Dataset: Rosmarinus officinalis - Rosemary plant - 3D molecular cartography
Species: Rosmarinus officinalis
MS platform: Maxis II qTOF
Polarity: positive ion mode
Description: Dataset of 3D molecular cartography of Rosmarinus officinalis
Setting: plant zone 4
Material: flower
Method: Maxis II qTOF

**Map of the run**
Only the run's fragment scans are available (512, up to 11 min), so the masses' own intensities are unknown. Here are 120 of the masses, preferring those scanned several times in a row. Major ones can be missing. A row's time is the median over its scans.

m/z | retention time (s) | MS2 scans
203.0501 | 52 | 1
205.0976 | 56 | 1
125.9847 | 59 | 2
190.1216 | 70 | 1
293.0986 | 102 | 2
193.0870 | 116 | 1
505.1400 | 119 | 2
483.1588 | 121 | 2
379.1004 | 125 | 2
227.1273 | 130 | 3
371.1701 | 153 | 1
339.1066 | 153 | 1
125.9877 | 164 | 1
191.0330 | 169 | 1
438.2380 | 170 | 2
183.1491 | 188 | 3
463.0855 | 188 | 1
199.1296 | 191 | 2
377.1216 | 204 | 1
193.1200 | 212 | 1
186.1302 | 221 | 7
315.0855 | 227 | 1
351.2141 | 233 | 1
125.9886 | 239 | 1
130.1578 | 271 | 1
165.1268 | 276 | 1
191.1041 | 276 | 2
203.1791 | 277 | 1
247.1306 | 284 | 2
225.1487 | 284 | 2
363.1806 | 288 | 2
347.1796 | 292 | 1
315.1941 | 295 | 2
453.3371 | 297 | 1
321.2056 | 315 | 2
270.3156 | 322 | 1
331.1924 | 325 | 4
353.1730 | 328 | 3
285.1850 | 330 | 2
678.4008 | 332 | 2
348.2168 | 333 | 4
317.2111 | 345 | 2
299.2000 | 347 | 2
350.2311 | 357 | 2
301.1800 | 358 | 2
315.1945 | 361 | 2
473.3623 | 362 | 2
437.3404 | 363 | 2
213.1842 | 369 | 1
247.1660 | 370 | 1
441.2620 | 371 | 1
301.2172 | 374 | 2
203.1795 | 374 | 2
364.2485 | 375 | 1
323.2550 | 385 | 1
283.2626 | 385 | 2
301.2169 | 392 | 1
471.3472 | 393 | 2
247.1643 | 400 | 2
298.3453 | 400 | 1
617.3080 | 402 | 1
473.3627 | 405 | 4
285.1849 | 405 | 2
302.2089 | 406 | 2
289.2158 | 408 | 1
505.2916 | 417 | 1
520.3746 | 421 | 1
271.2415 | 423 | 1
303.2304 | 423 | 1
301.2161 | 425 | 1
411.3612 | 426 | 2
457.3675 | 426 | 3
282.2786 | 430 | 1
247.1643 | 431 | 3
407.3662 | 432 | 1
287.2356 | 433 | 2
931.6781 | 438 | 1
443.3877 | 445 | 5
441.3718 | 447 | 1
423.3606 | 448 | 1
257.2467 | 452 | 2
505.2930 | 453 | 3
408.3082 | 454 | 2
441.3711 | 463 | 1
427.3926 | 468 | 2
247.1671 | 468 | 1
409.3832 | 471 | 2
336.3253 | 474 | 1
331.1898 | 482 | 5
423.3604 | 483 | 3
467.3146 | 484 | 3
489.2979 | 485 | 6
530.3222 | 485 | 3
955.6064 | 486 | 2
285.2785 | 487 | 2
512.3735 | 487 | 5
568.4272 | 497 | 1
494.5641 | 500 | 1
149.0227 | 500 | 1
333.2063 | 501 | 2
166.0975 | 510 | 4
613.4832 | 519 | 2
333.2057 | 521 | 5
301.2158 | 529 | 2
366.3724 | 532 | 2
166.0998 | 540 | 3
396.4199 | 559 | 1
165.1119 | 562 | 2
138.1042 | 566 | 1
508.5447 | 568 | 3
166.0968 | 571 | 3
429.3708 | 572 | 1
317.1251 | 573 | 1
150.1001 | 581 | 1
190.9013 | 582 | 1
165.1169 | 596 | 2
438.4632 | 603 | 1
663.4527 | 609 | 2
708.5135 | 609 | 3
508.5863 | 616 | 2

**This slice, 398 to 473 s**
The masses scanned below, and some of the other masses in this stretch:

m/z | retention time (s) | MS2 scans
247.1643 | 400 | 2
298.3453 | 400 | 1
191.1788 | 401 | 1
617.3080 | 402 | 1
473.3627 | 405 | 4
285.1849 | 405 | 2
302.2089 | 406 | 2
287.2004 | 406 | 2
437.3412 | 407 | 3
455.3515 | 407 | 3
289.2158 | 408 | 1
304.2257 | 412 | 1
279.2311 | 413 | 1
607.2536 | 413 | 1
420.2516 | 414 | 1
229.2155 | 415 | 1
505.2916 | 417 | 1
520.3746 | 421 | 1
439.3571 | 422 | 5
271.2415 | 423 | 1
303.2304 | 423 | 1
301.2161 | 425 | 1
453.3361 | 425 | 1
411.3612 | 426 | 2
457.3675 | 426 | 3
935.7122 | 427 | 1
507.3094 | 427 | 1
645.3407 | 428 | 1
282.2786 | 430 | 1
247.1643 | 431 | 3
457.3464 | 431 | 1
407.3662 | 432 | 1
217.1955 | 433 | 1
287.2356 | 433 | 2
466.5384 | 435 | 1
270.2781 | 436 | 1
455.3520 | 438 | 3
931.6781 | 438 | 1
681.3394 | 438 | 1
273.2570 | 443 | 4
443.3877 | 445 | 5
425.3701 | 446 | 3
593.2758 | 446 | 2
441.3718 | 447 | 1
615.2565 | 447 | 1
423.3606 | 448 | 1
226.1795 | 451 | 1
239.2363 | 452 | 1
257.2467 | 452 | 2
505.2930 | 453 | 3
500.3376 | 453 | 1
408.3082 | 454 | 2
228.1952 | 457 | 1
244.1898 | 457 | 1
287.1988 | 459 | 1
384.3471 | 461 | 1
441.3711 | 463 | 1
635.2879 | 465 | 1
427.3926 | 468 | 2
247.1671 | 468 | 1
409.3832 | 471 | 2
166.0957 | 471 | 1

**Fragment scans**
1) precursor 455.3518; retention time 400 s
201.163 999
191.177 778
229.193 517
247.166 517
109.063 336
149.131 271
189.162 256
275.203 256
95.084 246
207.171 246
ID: Ion formula C30H47O3+; adduct and structure open. This scan alone may not settle the call.

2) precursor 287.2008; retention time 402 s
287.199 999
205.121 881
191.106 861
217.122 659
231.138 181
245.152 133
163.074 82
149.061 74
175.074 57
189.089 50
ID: Ion formula C19H27O2+; adduct and structure open. (p = 0.99). Likely class: Prenol lipids.
Assigned peaks:
163.074: C10H11O2+
175.074: C11H11O2+
191.106: C12H15O2+ (C7H12 lost)
205.121: C13H17O2+ (C6H10 lost)
217.122: C14H17O2+ (C5H10 lost)
231.138: C15H19O2+ (C4H8 lost)
245.152: C16H21O2+ (C3H6 lost)
287.199: C19H27O2+ (precursor)

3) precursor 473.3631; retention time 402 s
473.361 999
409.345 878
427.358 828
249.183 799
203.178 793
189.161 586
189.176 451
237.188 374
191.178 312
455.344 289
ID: Ion formula C30H49O4+; adduct and structure open.

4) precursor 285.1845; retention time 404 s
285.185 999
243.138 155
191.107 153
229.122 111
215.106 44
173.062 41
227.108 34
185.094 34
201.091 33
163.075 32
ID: Ion formula C19H25O2+; adduct and structure open. (p = 1.00).
Assigned peaks:
163.075: C10H11O2+
191.107: C12H15O2+ (C7H10 lost)
201.091: C13H13O2+ (C6H12 lost)
215.106: C14H15O2+ (C5H10 lost)
229.122: C15H17O2+ (C4H8 lost)
243.138: C16H19O2+ (C3H6 lost)
285.185: C19H25O2+ (precursor)
Possible structures for C19H24O2 [M+H]+ (probability):
CC(C)C1=CC2=C(C(=O)C1=O)C1(C)CCCC(C)(C)C1=C2: 0.08
CC(C)c1cc2c3c4c(oc3c1O)CCC(C)(C)C4CC2: 0.04
none of these: 0.88

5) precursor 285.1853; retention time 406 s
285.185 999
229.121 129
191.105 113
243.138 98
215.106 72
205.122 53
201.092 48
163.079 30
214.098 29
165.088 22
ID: Ion formula C19H25O2+; adduct and structure open. (p = 0.99).
Assigned peaks:
191.105: C12H15O2+ (C7H10 lost)
201.092: C13H13O2+ (C6H12 lost)
205.122: C13H17O2+ (C6H8 lost)
214.098: C14H14O2+•
215.106: C14H15O2+ (C5H10 lost)
229.121: C15H17O2+ (C4H8 lost)
243.138: C16H19O2+ (C3H6 lost)
285.185: C19H25O2+ (precursor)

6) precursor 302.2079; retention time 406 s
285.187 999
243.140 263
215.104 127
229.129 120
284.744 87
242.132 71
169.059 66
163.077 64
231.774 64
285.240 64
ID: Best ion formula, uncertain: C14H28N3O4+. This spectrum alone may not be enough to confirm it. Some main peaks are unassigned, so the spectrum may be mixed.

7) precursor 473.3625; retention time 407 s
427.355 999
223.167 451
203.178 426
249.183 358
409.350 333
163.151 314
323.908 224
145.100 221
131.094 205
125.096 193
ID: Ion formula C30H49O4+; adduct and structure open. This scan alone may not settle the call.

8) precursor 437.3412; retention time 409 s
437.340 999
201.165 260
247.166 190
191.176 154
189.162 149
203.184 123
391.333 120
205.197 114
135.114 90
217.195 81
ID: Ion formula C30H45O2+; adduct and structure open.

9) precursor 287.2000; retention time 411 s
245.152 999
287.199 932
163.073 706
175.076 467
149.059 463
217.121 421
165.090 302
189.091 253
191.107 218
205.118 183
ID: Ion formula C19H27O2+; adduct and structure open. (p = 1.00). Likely class: Prenol lipids.
Assigned peaks:
149.059: C9H9O2+
165.090: C10H13O2+
175.076: C11H11O2+
189.091: C12H13O2+ (C7H14 lost)
191.107: C12H15O2+ (C7H12 lost)
217.121: C14H17O2+ (C5H10 lost)
245.152: C16H21O2+ (C3H6 lost)
287.199: C19H27O2+ (precursor)

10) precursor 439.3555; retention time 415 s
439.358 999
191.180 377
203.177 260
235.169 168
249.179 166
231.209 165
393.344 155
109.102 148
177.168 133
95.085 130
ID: Ion formula C30H47O2+; adduct and structure open.

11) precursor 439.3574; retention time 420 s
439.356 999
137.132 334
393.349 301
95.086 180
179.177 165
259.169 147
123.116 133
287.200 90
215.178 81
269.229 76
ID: Ion formula C30H47O2+; adduct and structure open. (p = 1.00). Likely class: Prenol lipids.
Assigned peaks:
95.086: C7H11+
123.116: C9H15+
137.132: C10H17+
215.178: C16H23+
259.169: C17H23O2+
287.200: C19H27O2+
393.349: C29H45+ (CH2O2 lost)
439.356: C30H47O2+ (precursor)

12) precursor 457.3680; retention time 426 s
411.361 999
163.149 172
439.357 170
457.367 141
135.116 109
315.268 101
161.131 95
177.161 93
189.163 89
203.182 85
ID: Likely formula C30H48O3 ([M+H]+, ion C30H49O3+). (p = 0.94). Likely class: Prenol lipids.
Assigned peaks:
135.116: C10H15+
161.131: C12H17+
189.163: C14H21+
315.268: C22H35O+
411.361: C29H47O+ (CH2O2 lost)
439.357: C30H47O2+ (H2O lost)
457.367: C30H49O3+ (precursor)
Possible structures for C30H48O3 [M+H]+ (probability):
Ursolic acid, CC1CCC2(C(=O)O)CCC3(C)C(=CCC4C5(C)CCC(O)C(C)(C)C5CCC43C)C2C1C: 0.14
CC(C)C1CCC2(C(=O)O)CCC3(C)C(CCC4C5(C)CCC(=O)C(C)(C)C5CCC43C)C12: 0.11
Oleanolic acid, CC1(C)CCC2(C(=O)O)CCC3(C)C(=CCC4C5(C)CCC(O)C(C)(C)C5CCC43C)C2C1: 0.08
Bacosine, C=C(C)C1CCC2(C)CCC3(C(=O)O)C(CCC4C5(C)CCC(O)C(C)(C)C5CCC43C)C12: 0.04
28-oxoallobetulin, CC1(C)CCC23CCC4(C)C(CCC5C6(C)CCC(O)C(C)(C)C6CCC54C)C2C1OC3=O: 0.04
none of these: 0.59

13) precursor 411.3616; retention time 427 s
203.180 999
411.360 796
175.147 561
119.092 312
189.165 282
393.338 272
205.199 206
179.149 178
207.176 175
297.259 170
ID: Best ion formula, uncertain: C29H47O+. (p = 0.79).
Assigned peaks:
175.147: C13H19+
189.165: C14H21+
203.180: C15H23+
297.259: C22H33+
411.360: C29H47O+ (precursor)
Possible structures for C29H46O [M+H]+ (probability):
CC1(C)CCC2CCC3(C)C(=CCC4C5(C)CCC(=O)C(C)(C)C5CCC43C)C2C1: 0.21
CC(=CCCC1=C(C)CCC2=C1CC(C)(C)CC2)CCC=C(C)CCC1OC1(C)C: 0.08
CC1(C)CCC2=C(C1)C1CCC3C4(C)CCC(=O)C(C)(C)C4CCC3(C)C1(C)CC2: 0.07
none of these: 0.64

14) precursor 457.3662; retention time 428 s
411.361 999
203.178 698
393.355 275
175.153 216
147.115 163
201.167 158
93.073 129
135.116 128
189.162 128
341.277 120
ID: Ion formula C30H49O3+; adduct and structure open. (p = 1.00).
Assigned peaks:
135.116: C10H15+
203.178: C15H23+
411.361: C29H47O+ (CH2O2 lost)

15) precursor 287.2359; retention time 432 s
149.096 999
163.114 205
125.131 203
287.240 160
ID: Best ion formula, uncertain: C20H31O+. (p = 0.68). Likely class: Prenol lipids. This scan alone may not settle the call.
Assigned peaks:
149.096: C10H13O+
287.240: C20H31O+ (precursor)
Possible structures for C20H30O [M+H]+ (probability):
Ferruginol, CC(C)c1cc2c(cc1O)C1(C)CCCC(C)(C)C1CC2: 0.14
CCCc1c(O)ccc2c1CCC1C(C)(C)CCCC21C: 0.03
none of these: 0.83

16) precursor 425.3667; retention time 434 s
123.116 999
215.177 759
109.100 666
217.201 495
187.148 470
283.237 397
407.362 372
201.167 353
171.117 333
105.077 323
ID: By mass alone: 171.117 C13H15+, 123.116 C9H15+. No confident formula. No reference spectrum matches.

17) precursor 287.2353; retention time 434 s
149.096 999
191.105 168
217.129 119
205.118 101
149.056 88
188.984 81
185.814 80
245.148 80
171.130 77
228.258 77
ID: Likely formula C20H30O ([M+H]+, ion C20H31O+). This scan alone may not settle the call. (p = 0.72).
Assigned peaks:
149.096: C10H13O+
Possible structures for C20H30O [M+H]+ (probability):
14-Isopropylpodocarpa-8,11,13-trien-13-ol, CC(C)c1c(O)ccc2c1CCC1C(C)(C)CCCC21C: 0.28
none of these: 0.72

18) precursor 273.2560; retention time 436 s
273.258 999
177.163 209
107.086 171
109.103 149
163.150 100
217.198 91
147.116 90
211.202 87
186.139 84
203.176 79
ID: Best ion formula, uncertain: C20H33+.

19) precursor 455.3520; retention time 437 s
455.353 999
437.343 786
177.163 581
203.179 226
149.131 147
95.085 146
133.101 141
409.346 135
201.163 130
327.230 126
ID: Ion formula C30H47O3+; adduct and structure open. (p = 1.00). Likely class: Prenol lipids.
Assigned peaks:
95.085: C7H11+
133.101: C10H13+
177.163: C13H21+
201.163: C15H21+
203.179: C15H23+
327.230: C22H31O2+
409.346: C29H45O+ (CH2O2 lost)
437.343: C30H45O2+ (H2O lost)
455.353: C30H47O3+ (precursor)
Possible structures for C30H46O3 [M+H]+ (probability):
Betulonic acid, C=C(C)C1CCC2(C(=O)O)CCC3(C)C(CCC4C5(C)CCC(=O)C(C)(C)C5CCC43C)C12: 0.45
Ganoderic Acid Y, CC(=CCCC(C)C1CCC2(C)C3=CCC4C(C)(CCC(O)C4(C)C)C3=CCC12C)C(=O)O: 0.15
9(11)-Dehydroglycyrrhetic acid, CC1(C(=O)O)CCC2(C)CCC3(C)C(=CC=C4C5(C)CCC(O)C(C)(C)C5CCC43C)C2C1: 0.11
3alpha-hydroxyolean-11,13(18)-dien-28-oic acid, CC1(C)CCC2(C(=O)O)CCC3(C)C(=C2C1)C=CC1C2(C)CCC(O)C(C)(C)C2CCC13C: 0.07
none of these: 0.22

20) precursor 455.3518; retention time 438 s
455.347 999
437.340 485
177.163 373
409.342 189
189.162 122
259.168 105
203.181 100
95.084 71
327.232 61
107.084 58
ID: Losses from the precursor: H2O to 437.340. No confident formula. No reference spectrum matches.

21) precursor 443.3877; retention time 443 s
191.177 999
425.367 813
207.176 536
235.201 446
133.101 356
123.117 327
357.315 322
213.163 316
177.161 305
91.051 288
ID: By mass alone: 133.101 C10H13+, 123.117 C9H15+. No confident formula. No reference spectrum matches.

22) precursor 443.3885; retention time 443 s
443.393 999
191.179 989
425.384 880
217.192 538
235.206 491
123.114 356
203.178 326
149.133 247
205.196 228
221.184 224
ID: By mass alone: 149.133 C11H17+. No confident formula. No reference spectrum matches.

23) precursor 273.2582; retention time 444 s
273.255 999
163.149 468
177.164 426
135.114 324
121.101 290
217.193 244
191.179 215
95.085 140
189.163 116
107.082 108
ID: Ion formula C20H33+; adduct and structure open.

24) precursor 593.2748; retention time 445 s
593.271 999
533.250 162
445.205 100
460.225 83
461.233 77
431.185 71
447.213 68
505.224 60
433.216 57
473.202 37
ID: Best ion formula, uncertain: C35H37N4O5+. (p = 0.83). Likely class: Tetrapyrroles and derivatives.
Assigned peaks:
433.216: C31H29O2+
445.205: C31H27NO2+•
447.213: C28H31O5+
461.233: C30H29N4O+
505.224: C31H29N4O3+ (C4H8O2 lost)
593.271: C35H37N4O5+ (precursor)

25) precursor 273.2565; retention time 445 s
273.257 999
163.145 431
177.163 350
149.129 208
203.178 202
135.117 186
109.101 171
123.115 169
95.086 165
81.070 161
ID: Ion formula C20H33+; adduct and structure open. This scan alone may not settle the call.

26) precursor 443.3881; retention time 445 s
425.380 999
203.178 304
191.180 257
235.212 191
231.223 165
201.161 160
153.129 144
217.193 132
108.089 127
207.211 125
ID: Likely formula C30H50O2 ([M+H]+, ion C30H51O2+). (p = 0.81). Likely class: Prenol lipids.
Assigned peaks:
191.180: C14H23+
203.178: C15H23+
207.211: C15H27+
425.380: C30H49O+ (H2O lost)
Possible structures for C30H50O2 [M+H]+ (probability):
Betulin, C=C(C)C1CCC2(CO)CCC3(C)C(CCC4C5(C)CCC(O)C(C)(C)C5CCC43C)C12: 0.06
Faradiol, CC1=CCC2(C)C(O)CC3(C)C(CCC4C5(C)CCC(O)C(C)(C)C5CCC43C)C2C1C: 0.05
Arnidiol, C=C1CCC2(C)C(O)CC3(C)C(CCC4C5(C)CCC(O)C(C)(C)C5CCC43C)C2C1C: 0.04
Sophoradiol, CC1(C)CC(O)C2(C)CCC3(C)C(=CCC4C5(C)CCC(O)C(C)(C)C5CCC43C)C2C1: 0.03
none of these: 0.82

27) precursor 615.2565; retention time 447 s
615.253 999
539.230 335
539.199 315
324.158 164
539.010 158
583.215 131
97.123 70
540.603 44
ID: Best ion formula, uncertain: C35H36N4NaO5+. Another ion of the same compound would help confirm this.

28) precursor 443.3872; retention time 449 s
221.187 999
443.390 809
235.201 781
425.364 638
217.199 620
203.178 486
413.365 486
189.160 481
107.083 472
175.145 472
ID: Ion formula C30H51O2+; adduct and structure open. Some main peaks are unassigned, so the spectrum may be mixed.

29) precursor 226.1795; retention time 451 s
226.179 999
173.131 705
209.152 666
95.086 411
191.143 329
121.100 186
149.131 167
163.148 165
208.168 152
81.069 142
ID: Ion formula C13H24NO2+; adduct and structure open. (p = 1.00).
Assigned peaks:
81.069: C6H9+
95.086: C7H11+
149.131: C11H17+ (C2H7NO2 lost)
163.148: C12H19+ (CH5NO2 lost)
173.131: C13H17+ (2 H2O + NH3 lost)
191.143: C13H19O+ (H2O + NH3 lost)
226.179: C13H24NO2+ (precursor)

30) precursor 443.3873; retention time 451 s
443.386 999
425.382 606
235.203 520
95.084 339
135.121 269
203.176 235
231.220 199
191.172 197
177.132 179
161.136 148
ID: Likely formula C30H50O2 ([M+H]+, ion C30H51O2+).

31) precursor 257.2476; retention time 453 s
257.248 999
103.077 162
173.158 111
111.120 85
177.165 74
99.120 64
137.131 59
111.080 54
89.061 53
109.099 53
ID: Ion formula C16H33O2+; adduct and structure open. This scan alone may not settle the call.

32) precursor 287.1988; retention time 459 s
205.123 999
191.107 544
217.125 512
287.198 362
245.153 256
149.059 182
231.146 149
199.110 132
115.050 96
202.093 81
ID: Ion formula C19H27O2+; adduct and structure open. (p = 1.00). Likely class: Prenol lipids.
Assigned peaks:
149.059: C9H9O2+
191.107: C12H15O2+ (C7H12 lost)
205.123: C13H17O2+ (C6H10 lost)
245.153: C16H21O2+ (C3H6 lost)
287.198: C19H27O2+ (precursor)

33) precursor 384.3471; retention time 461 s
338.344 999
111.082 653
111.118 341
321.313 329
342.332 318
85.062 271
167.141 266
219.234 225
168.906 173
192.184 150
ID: Best ion formula, uncertain: C23H46NO3+. This scan alone may not settle the call.

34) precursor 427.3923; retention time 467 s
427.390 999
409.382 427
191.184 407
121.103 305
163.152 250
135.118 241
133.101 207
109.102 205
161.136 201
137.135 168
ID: Ion formula C30H51O+; adduct and structure open.

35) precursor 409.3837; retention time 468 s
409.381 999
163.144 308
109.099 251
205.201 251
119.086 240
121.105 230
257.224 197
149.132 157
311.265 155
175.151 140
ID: Best ion formula, uncertain: C30H49+.

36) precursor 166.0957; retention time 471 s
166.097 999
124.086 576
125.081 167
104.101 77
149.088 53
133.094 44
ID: Losses from the precursor: C2H2O to 124.086. By mass alone: 124.086 C6H10N3+. No confident formula. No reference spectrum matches.

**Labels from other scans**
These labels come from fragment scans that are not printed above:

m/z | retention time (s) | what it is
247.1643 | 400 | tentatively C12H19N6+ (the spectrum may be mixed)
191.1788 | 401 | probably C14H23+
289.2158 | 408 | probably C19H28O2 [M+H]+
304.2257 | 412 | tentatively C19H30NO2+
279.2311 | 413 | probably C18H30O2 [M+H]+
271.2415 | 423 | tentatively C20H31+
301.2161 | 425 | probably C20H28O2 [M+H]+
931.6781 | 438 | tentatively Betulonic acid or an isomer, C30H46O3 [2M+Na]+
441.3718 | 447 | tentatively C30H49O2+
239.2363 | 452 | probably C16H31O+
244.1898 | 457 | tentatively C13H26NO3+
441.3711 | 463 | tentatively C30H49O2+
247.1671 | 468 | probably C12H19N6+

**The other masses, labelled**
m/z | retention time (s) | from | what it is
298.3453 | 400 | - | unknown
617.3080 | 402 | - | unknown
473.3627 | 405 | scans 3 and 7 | probably C30H49O4+
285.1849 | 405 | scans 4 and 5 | C19H25O2+
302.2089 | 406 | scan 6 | tentatively C14H28N3O4+ (the spectrum may be mixed)
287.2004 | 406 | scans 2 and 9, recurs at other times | C19H27O2+ (perhaps background, or a peak's tail)
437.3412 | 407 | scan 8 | probably C30H45O2+
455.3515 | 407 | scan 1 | probably C30H47O3+
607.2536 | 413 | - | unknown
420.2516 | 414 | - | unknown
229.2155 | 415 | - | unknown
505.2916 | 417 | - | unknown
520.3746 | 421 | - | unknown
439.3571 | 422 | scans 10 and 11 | probably C30H47O2+
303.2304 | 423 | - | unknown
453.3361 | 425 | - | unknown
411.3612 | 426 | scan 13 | tentatively C29H47O+
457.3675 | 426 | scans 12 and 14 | probably C30H48O3 [M+H]+
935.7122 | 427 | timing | probably [2M+Na]+ of the molecule that gives 457.3675 (C30H48O3)
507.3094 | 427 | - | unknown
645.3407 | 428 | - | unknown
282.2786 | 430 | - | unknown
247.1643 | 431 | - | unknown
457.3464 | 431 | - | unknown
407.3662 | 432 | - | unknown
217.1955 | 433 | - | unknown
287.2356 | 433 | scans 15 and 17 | probably C20H30O [M+H]+
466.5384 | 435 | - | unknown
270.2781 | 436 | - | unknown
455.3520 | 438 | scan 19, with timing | probably [M+H]+ of the molecule that gives 931.6781 (tentatively Betulonic acid or an isomer)
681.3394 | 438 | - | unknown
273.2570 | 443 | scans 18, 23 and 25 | tentatively C20H33+
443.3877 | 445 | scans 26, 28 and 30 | probably C30H50O2 [M+H]+
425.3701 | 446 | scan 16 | unknown
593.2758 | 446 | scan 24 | tentatively C35H37N4O5+
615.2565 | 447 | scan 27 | tentatively C35H36N4NaO5+
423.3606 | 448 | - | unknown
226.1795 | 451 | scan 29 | C13H24NO2+
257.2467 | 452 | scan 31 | probably C16H33O2+
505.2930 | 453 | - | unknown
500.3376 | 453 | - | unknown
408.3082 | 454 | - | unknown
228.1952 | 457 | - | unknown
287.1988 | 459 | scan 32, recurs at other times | C19H27O2+ (perhaps background, or a peak's tail)
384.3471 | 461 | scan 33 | tentatively C23H46NO3+
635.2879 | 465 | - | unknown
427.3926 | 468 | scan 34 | probably C30H51O+
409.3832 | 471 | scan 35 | tentatively C30H49+
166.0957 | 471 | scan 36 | unknown

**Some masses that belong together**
- At 426 s, 2 masses probably come from one molecule, C30H48O3: 457.3675 [M+H]+ and 935.7122 [2M+Na]+.
- At 438 s, 2 masses probably come from one molecule, tentatively Betulonic acid or an isomer (C30H46O3): 931.6781 [2M+Na]+ and 455.3520 [M+H]+.